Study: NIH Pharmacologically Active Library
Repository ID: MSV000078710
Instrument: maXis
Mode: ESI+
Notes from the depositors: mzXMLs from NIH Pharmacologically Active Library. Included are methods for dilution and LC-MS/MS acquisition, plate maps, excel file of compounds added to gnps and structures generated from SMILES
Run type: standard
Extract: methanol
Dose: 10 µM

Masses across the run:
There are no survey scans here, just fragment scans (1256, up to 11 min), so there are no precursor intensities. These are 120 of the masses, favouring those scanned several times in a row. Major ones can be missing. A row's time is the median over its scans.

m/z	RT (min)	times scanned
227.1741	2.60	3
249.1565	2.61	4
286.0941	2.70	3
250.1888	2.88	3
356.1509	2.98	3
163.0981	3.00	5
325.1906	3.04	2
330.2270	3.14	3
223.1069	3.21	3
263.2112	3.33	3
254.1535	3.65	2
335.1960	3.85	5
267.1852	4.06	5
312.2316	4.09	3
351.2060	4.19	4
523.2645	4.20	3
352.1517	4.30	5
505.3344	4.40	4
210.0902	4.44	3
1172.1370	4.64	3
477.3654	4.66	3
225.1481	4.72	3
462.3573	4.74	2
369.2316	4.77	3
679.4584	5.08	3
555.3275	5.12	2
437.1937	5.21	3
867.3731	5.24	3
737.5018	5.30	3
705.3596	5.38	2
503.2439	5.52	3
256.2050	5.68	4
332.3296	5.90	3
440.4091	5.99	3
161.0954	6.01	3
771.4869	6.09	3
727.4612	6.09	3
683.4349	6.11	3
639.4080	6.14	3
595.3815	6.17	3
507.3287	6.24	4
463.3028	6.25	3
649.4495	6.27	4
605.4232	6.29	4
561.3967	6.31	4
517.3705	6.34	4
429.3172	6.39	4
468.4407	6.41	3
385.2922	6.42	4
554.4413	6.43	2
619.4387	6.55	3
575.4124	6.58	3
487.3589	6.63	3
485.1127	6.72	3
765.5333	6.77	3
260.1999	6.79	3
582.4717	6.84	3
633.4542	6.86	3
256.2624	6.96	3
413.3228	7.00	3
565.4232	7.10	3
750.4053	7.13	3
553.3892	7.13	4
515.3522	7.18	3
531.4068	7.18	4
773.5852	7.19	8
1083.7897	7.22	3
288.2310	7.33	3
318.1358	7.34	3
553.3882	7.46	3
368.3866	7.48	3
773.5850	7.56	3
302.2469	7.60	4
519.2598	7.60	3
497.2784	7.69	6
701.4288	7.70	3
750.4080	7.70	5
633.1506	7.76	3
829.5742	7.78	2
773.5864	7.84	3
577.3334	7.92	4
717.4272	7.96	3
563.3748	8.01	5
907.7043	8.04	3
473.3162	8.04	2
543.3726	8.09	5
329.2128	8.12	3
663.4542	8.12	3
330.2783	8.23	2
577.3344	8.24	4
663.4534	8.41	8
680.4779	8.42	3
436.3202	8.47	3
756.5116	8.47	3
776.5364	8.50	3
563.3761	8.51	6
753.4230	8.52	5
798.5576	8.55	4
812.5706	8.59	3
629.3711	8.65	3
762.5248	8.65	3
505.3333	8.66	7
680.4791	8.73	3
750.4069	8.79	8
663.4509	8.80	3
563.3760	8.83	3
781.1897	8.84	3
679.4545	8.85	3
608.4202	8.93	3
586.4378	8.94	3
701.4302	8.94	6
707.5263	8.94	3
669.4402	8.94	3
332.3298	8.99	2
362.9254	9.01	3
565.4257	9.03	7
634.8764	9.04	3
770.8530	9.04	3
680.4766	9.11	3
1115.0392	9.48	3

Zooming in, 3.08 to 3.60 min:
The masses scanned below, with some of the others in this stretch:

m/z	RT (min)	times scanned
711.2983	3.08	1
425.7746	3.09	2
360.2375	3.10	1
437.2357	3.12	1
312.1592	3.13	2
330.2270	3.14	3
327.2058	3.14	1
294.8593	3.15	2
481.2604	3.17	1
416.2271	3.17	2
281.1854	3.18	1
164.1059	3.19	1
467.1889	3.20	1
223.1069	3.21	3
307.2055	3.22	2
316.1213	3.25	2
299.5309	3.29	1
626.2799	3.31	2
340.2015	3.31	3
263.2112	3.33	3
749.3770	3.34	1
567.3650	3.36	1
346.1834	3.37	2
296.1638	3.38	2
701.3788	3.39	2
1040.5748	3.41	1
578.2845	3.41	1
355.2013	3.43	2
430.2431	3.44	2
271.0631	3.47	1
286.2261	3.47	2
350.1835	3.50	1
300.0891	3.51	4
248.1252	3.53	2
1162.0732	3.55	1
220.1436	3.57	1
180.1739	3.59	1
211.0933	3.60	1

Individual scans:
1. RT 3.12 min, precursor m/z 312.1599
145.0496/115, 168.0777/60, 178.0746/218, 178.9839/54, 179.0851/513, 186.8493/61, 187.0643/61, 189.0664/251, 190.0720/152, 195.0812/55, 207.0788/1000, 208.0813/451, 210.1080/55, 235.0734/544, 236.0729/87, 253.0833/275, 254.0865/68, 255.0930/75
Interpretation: Composition C19H22NO3+; not identified further. Estimated probability 0.99.
Peaks:
- 179.0851 = C14H11+ (loss of C5H11NO3)
- 195.0812 = C14H11O+ (loss of C5H11NO2)
- 207.0788 = C15H11O+ (loss of C4H11NO2)
- 235.0734 = C16H11O2+
- 253.0833 = C16H13O3+ (loss of C3H9N)

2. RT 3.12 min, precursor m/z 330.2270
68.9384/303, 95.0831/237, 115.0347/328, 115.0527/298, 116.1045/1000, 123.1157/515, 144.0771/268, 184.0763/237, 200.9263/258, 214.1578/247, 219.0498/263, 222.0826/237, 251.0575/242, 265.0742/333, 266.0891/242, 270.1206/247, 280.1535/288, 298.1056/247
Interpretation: Composition C17H32NO5+; not identified further. A better scan would help confirm this. Some main peaks are unassigned, so the spectrum may be mixed.

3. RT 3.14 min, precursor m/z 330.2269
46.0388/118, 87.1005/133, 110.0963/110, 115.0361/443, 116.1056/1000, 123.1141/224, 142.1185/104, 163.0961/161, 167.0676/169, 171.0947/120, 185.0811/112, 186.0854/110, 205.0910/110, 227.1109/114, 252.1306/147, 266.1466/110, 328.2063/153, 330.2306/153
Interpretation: Composition C17H32NO5+; not identified further. A better scan would help confirm this. Some main peaks are unassigned, so the spectrum may be mixed.

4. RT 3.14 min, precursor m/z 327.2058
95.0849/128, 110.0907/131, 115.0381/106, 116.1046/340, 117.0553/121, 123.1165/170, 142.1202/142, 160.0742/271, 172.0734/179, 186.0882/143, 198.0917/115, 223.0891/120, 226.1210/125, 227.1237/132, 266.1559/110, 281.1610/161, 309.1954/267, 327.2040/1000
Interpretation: Likely formula C20H26N2O2 ([M+H]+, ion C20H27N2O2+).

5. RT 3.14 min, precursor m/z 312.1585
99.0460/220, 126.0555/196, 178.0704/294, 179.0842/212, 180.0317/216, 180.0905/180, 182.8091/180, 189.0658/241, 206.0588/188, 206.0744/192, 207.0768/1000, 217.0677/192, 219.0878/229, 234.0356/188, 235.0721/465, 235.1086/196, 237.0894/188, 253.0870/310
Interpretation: Composition C19H22NO3+; not identified further. Some main peaks are unassigned, so the spectrum may be mixed.

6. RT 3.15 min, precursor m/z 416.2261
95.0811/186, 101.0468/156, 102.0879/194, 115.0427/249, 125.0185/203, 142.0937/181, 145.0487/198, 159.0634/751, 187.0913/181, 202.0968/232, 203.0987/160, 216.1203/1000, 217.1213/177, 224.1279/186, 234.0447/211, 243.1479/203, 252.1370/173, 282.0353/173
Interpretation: Likely formula C20H33NO8 ([M+H]+, ion C20H34NO8+). A better scan would help confirm this. Estimated probability 0.89.
Possible structures for C20H33NO8 [M+H]+ (probability):
- 0.14 COC(=O)CCC(=O)OCCN1C(C)(C)CC(OC(=O)CCC(=O)O)CC1(C)C (in silico)
- 0.86 not listed
Peaks:
- 145.0487 = C6H9O4+
- 159.0634 = C7H11O4+
- 216.1203 = C10H18NO4+
- 224.1279 = C12H18NO3+ (loss of C8H16O5)
- 252.1370 = C17H18NO+

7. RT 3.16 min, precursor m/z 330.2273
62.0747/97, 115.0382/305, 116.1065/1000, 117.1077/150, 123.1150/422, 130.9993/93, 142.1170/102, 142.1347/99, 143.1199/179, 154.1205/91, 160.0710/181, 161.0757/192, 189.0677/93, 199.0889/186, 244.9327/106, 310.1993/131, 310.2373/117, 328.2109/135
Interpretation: Likely formula C17H31NO5 ([M+H]+, ion C17H32NO5+). A better scan would help confirm this. Estimated probability 0.81.
Peaks:
- 115.0382 = C5H7O3+
- 116.1065 = C6H14NO+
- 123.1150 = C9H15+
- 154.1205 = C9H16NO+ (loss of C8H16O4)

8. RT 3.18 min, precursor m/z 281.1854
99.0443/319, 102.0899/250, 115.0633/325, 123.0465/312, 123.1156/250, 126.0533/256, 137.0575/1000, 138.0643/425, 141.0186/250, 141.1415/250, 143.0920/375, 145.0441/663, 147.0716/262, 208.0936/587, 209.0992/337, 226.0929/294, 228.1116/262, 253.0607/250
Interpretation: Tentatively Mefexamide, CCN(CC)CCNC(=O)COc1ccc(OC)cc1 (C15H24N2O3, [M+H]+). Some main peaks are unassigned, so the spectrum may be mixed.

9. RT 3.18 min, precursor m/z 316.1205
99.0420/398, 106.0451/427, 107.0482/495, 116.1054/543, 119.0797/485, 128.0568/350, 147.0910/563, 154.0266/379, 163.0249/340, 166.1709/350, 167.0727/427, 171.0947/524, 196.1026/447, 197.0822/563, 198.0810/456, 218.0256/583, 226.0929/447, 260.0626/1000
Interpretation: Tentative composition C17H19ClN3O+. A better scan would help confirm this.

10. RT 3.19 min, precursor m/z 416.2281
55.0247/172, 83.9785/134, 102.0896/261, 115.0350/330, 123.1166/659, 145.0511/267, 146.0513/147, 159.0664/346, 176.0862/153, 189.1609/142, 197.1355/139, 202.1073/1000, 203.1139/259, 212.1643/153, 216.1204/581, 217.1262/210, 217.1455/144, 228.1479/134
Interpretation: Likely formula C20H33NO8 ([M+H]+, ion C20H34NO8+). A better scan would help confirm this. Estimated probability 0.89.
Possible structures for C20H33NO8 [M+H]+ (probability):
- 0.14 COC(=O)CCC(=O)OCCN1C(C)(C)CC(OC(=O)CCC(=O)O)CC1(C)C (in silico)
- 0.86 not listed
Peaks:
- 102.0896 = C5H12NO+
- 123.1166 = C9H15+
- 159.0664 = C7H11O4+
- 202.1073 = C9H16NO4+
- 212.1643 = C12H22NO2+
- 216.1204 = C10H18NO4+

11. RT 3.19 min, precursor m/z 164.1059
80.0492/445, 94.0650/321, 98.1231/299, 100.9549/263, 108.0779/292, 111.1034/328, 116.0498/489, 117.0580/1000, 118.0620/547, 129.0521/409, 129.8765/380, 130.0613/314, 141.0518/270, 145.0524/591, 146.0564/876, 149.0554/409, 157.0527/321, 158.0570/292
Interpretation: Tentative composition C10H14NO+. A better scan would help confirm this. Some main peaks are unassigned, so the spectrum may be mixed.

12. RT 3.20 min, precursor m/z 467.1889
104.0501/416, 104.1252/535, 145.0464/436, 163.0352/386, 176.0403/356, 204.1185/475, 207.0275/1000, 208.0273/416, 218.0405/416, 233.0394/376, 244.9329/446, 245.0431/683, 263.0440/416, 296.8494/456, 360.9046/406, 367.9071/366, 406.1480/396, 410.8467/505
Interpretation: Tentatively mitoxantrone, O=C1c2c(O)ccc(O)c2C(=O)c2c(NCCNCCO)ccc(NCCNCCO)c21 or a related isomer (C22H28N4O6, [M+Na]+). Another ion of the same compound would help confirm this. Estimated probability 0.69.
Peaks:
- 104.0501 = C7H6N+
- 263.0440 = C13H8N2NaO3+

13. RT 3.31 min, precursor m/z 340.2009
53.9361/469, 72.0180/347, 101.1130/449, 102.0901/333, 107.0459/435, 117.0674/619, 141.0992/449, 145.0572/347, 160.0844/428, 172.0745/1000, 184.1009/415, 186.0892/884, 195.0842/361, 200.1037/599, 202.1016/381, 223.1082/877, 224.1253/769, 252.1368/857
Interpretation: Tentatively Methylergonovine, CCC(CO)NC(=O)C1C=C2c3cccc4[nH]cc(c34)CC2N(C)C1 or a related isomer (C20H25N3O2, [M+H]+). A better scan would help confirm this. Estimated probability 0.57.
Possible structures for C20H25N3O2 [M+H]+ (probability):
- 0.31 Methylergonovine, CCC(CO)NC(=O)C1C=C2c3cccc4[nH]cc(c34)CC2N(C)C1
- 0.03 Propisergide, CC(CO)NC(=O)C1C=C2c3cccc4c3c(cn4C)CC2N(C)C1
- 0.66 not listed
Peaks:
- 102.0901 = C5H12NO+
- 117.0674 = C4H9N2O2+
- 172.0745 = C11H10NO+ (loss of C9H16N2O)
- 186.0892 = C12H12NO+ (loss of C8H14N2O)
- 252.1368 = C17H18NO+ (loss of C3H8N2O)

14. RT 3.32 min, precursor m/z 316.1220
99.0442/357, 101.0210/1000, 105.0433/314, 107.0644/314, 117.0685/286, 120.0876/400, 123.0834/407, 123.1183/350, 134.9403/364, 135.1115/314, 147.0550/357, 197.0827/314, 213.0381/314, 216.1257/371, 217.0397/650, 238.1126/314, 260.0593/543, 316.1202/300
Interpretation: Tentative composition C17H19ClN3O+. A better scan would help confirm this.

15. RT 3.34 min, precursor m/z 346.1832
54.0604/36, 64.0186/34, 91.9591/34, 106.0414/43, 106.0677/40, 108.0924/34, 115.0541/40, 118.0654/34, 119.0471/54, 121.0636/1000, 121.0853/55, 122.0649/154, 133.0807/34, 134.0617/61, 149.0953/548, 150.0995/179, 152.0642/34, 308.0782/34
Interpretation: Tentative composition C16H28NO7+. Estimated probability 0.84.
Peaks:
- 119.0471 = C8H7O+
- 121.0636 = C8H9O+
- 121.0853 = C5H13O3+
- 149.0953 = C10H13O+ (loss of C6H15NO6)

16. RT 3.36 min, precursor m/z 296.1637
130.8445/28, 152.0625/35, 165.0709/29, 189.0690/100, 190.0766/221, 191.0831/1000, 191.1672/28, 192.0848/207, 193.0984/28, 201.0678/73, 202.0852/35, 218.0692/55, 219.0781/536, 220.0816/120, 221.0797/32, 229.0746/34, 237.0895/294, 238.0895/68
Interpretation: Composition C19H22NO2+; not identified further. Estimated probability 1.00. Likely class: Aporphines.
Peaks:
- 191.0831 = C15H11+ (loss of C4H11NO2)
- 201.0678 = C16H9+
- 219.0781 = C16H11O+
- 237.0895 = C16H13O2+ (loss of C3H9N)

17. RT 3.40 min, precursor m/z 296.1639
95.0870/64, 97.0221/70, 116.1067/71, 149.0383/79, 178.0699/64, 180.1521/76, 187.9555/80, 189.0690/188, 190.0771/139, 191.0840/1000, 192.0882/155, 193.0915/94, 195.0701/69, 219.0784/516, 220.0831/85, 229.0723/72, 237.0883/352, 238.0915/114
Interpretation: Composition C19H22NO2+; not identified further. Estimated probability 1.00. Likely class: Aporphines.
Peaks:
- 95.0870 = C7H11+
- 116.1067 = C6H14NO+ (loss of C13H8O)
- 191.0840 = C15H11+ (loss of C4H11NO2)
- 219.0784 = C16H11O+
- 237.0883 = C16H13O2+ (loss of C3H9N)

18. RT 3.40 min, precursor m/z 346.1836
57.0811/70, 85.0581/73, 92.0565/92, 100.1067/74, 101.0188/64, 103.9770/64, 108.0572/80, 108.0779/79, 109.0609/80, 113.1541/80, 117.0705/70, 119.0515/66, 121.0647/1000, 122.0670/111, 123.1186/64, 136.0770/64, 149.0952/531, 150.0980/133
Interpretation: Tentative composition C16H28NO7+. Estimated probability 0.62.
Peaks:
- 117.0705 = C9H9+
- 121.0647 = C8H9O+
- 136.0770 = C8H10NO+
- 149.0952 = C10H13O+ (loss of C6H15NO6)

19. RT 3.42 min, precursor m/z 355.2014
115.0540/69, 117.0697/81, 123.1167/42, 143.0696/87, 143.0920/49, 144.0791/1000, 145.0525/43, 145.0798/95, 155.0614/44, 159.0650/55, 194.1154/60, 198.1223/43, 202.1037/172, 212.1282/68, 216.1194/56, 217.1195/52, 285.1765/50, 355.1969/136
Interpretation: Composition C21H27N2O3+; not identified further. Estimated probability 1.00. Likely class: Indoles and derivatives.
Peaks:
- 115.0540 = C9H7+
- 117.0697 = C9H9+
- 123.1167 = C9H15+
- 143.0696 = C7H11O3+
- 144.0791 = C10H10N+
- 155.0614 = C10H7N2+
- 194.1154 = C11H16NO2+ (loss of C10H11NO)
- 212.1282 = C11H18NO3+ (loss of C10H9N)
- 217.1195 = C14H17O2+ (loss of C7H10N2O)
- 355.1969 = C21H27N2O3+ precursor

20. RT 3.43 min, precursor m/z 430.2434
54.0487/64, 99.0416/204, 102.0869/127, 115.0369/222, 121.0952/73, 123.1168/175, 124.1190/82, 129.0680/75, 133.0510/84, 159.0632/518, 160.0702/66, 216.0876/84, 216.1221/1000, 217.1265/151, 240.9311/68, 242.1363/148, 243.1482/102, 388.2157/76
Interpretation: [M+H]+ of C21H35NO8, probably COC(=O)CCC(=O)OCCN1C(C)(C)CC(OC(=O)CCC(=O)OC)CC1(C)C. Estimated probability 0.74.
Possible structures for C21H35NO8 [M+H]+ (probability):
- 0.74 COC(=O)CCC(=O)OCCN1C(C)(C)CC(OC(=O)CCC(=O)OC)CC1(C)C
- 0.26 not listed
Peaks:
- 115.0369 = C5H7O3+ (*C(=O)CCC(=O)OC)
- 123.1168 = C9H15+
- 129.0680 = C10H9+
- 159.0632 = C7H11O4+ (*CCOC(=O)CCC(=O)OC)
- 216.0876 = C9H14NO5+
- 216.1221 = C10H18NO4+
- 242.1363 = C12H20NO4+ (loss of C9H16O4)

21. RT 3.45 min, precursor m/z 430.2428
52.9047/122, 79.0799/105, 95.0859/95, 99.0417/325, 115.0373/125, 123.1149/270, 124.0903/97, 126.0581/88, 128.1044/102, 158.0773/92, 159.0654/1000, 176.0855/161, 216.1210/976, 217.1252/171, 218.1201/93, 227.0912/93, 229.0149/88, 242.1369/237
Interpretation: [M+H]+ of C21H35NO8, probably COC(=O)CCC(=O)OCCN1C(C)(C)CC(OC(=O)CCC(=O)OC)CC1(C)C. A better scan would help confirm this. Estimated probability 0.73.
Possible structures for C21H35NO8 [M+H]+ (probability):
- 0.73 COC(=O)CCC(=O)OCCN1C(C)(C)CC(OC(=O)CCC(=O)OC)CC1(C)C
- 0.27 not listed
Peaks:
- 95.0859 = C7H11+
- 115.0373 = C5H7O3+ (*C(=O)CCC(=O)OC)
- 123.1149 = C9H15+
- 159.0654 = C7H11O4+ (*CCOC(=O)CCC(=O)OC)
- 216.1210 = C10H18NO4+
- 227.0912 = C11H15O5+
- 242.1369 = C12H20NO4+ (loss of C9H16O4)

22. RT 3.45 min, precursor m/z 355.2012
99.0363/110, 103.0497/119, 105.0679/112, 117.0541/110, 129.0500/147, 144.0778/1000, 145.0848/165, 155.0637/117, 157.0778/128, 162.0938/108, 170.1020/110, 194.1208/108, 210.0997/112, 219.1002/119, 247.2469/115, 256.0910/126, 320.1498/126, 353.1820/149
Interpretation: Composition C21H27N2O3+; not identified further. Estimated probability 0.97.
Peaks:
- 103.0497 = C3H7N2O2+
- 105.0679 = C8H9+
- 117.0541 = C5H9O3+
- 145.0848 = C7H13O3+
- 219.1002 = C13H15O3+ (loss of C8H12N2)

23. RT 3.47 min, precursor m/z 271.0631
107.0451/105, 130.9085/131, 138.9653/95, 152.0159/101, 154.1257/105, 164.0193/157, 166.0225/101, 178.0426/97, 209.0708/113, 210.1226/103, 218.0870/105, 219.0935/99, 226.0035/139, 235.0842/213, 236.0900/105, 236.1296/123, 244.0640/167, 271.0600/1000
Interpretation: Tentative composition C15H12ClN2O+.

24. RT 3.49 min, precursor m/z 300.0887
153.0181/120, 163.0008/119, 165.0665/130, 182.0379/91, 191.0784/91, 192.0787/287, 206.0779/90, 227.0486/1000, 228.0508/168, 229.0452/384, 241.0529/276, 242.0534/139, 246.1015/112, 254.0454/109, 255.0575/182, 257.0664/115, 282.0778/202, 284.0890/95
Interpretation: Tentatively Chlordiazepoxide, CNC1=Nc2ccc(Cl)cc2C(c2ccccc2)=[N+]([O-])C1 (C16H14ClN3O, [M+H]+). Estimated probability 0.52.
Possible structures for C16H14ClN3O [M+H]+ (probability):
- 0.52 Chlordiazepoxide, CNC1=Nc2ccc(Cl)cc2C(c2ccccc2)=[N+]([O-])C1
- 0.48 not listed
Peaks:
- 182.0379 = C9H9ClNO+ (loss of C7H6N2)
- 192.0787 = C14H10N+ (loss of C2H5ClN2O)
- 241.0529 = C14H10ClN2+ (loss of C2H5NO)
- 246.1015 = C16H12N3+
- 254.0454 = C14H9ClN3+ (loss of C2H6O)
- 282.0778 = C16H13ClN3+ (loss of H2O)

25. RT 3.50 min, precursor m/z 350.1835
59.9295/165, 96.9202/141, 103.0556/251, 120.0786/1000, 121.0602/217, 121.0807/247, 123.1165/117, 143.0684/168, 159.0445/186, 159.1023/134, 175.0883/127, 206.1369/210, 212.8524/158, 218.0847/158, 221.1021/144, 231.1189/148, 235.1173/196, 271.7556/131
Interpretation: [M+H]+ of C19H22F3N3, probably Nc1ccc(CCN2CCN(c3cccc(C(F)(F)F)c3)CC2)cc1.

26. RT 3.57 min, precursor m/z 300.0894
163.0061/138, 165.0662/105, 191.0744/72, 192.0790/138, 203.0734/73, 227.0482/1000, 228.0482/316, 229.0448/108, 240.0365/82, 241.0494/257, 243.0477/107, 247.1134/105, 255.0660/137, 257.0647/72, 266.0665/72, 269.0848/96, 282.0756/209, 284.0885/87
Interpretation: Tentatively Chlordiazepoxide, CNC1=Nc2ccc(Cl)cc2C(c2ccccc2)=[N+]([O-])C1 (C16H14ClN3O, [M+H]+). Estimated probability 0.52. Likely class: Benzodiazepines.
Possible structures for C16H14ClN3O [M+H]+ (probability):
- 0.52 Chlordiazepoxide, CNC1=Nc2ccc(Cl)cc2C(c2ccccc2)=[N+]([O-])C1
- 0.48 not listed
Peaks:
- 163.0061 = C8H4ClN2+ (loss of C8H11NO)
- 192.0790 = C14H10N+ (loss of C2H5ClN2O)
- 241.0494 = C14H10ClN2+ (loss of C2H5NO)
- 255.0660 = C15H12ClN2+ (loss of CH3NO)
- 282.0756 = C16H13ClN3+ (loss of H2O)

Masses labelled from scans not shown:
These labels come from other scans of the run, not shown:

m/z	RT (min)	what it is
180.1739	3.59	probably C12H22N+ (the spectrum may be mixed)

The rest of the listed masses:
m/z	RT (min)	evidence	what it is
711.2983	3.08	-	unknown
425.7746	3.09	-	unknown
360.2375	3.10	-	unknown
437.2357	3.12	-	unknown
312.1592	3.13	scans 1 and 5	C19H22NO3+
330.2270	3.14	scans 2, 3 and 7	probably C17H31NO5 [M+H]+
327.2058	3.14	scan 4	probably C20H26N2O2 [M+H]+
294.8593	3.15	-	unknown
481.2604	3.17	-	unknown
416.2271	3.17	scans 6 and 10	probably C20H33NO8 [M+H]+
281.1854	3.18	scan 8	tentatively Mefexamide, C15H24N2O3 [M+H]+ (the spectrum may be mixed)
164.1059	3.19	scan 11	tentatively C10H14NO+ (the spectrum may be mixed)
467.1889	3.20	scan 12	tentatively mitoxantrone or an isomer, C22H28N4O6 [M+Na]+
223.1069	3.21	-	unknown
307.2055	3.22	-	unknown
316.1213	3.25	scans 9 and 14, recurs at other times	tentatively C17H19ClN3O+ (perhaps background, or a peak's tail)
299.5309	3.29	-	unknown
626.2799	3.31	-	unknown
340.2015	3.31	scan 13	tentatively Methylergonovine or an isomer, C20H25N3O2 [M+H]+
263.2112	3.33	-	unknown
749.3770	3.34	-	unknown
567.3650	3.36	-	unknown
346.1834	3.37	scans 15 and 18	tentatively C16H28NO7+
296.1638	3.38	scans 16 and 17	C19H22NO2+
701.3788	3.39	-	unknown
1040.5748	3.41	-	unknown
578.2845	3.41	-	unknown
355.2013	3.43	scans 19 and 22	C21H27N2O3+
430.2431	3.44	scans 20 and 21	likely COC(=O)CCC(=O)OCCN1C(C)(C)CC(OC(=O)CCC(=O)OC)CC1(C)C, C21H35NO8 [M+H]+, usually a lab contaminant
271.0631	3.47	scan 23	tentatively C15H12ClN2O+
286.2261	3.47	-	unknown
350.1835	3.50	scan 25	likely Nc1ccc(CCN2CCN(c3cccc(C(F)(F)F)c3)CC2)cc1, C19H22F3N3 [M+H]+
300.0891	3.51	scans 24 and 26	tentatively Chlordiazepoxide, C16H14ClN3O [M+H]+
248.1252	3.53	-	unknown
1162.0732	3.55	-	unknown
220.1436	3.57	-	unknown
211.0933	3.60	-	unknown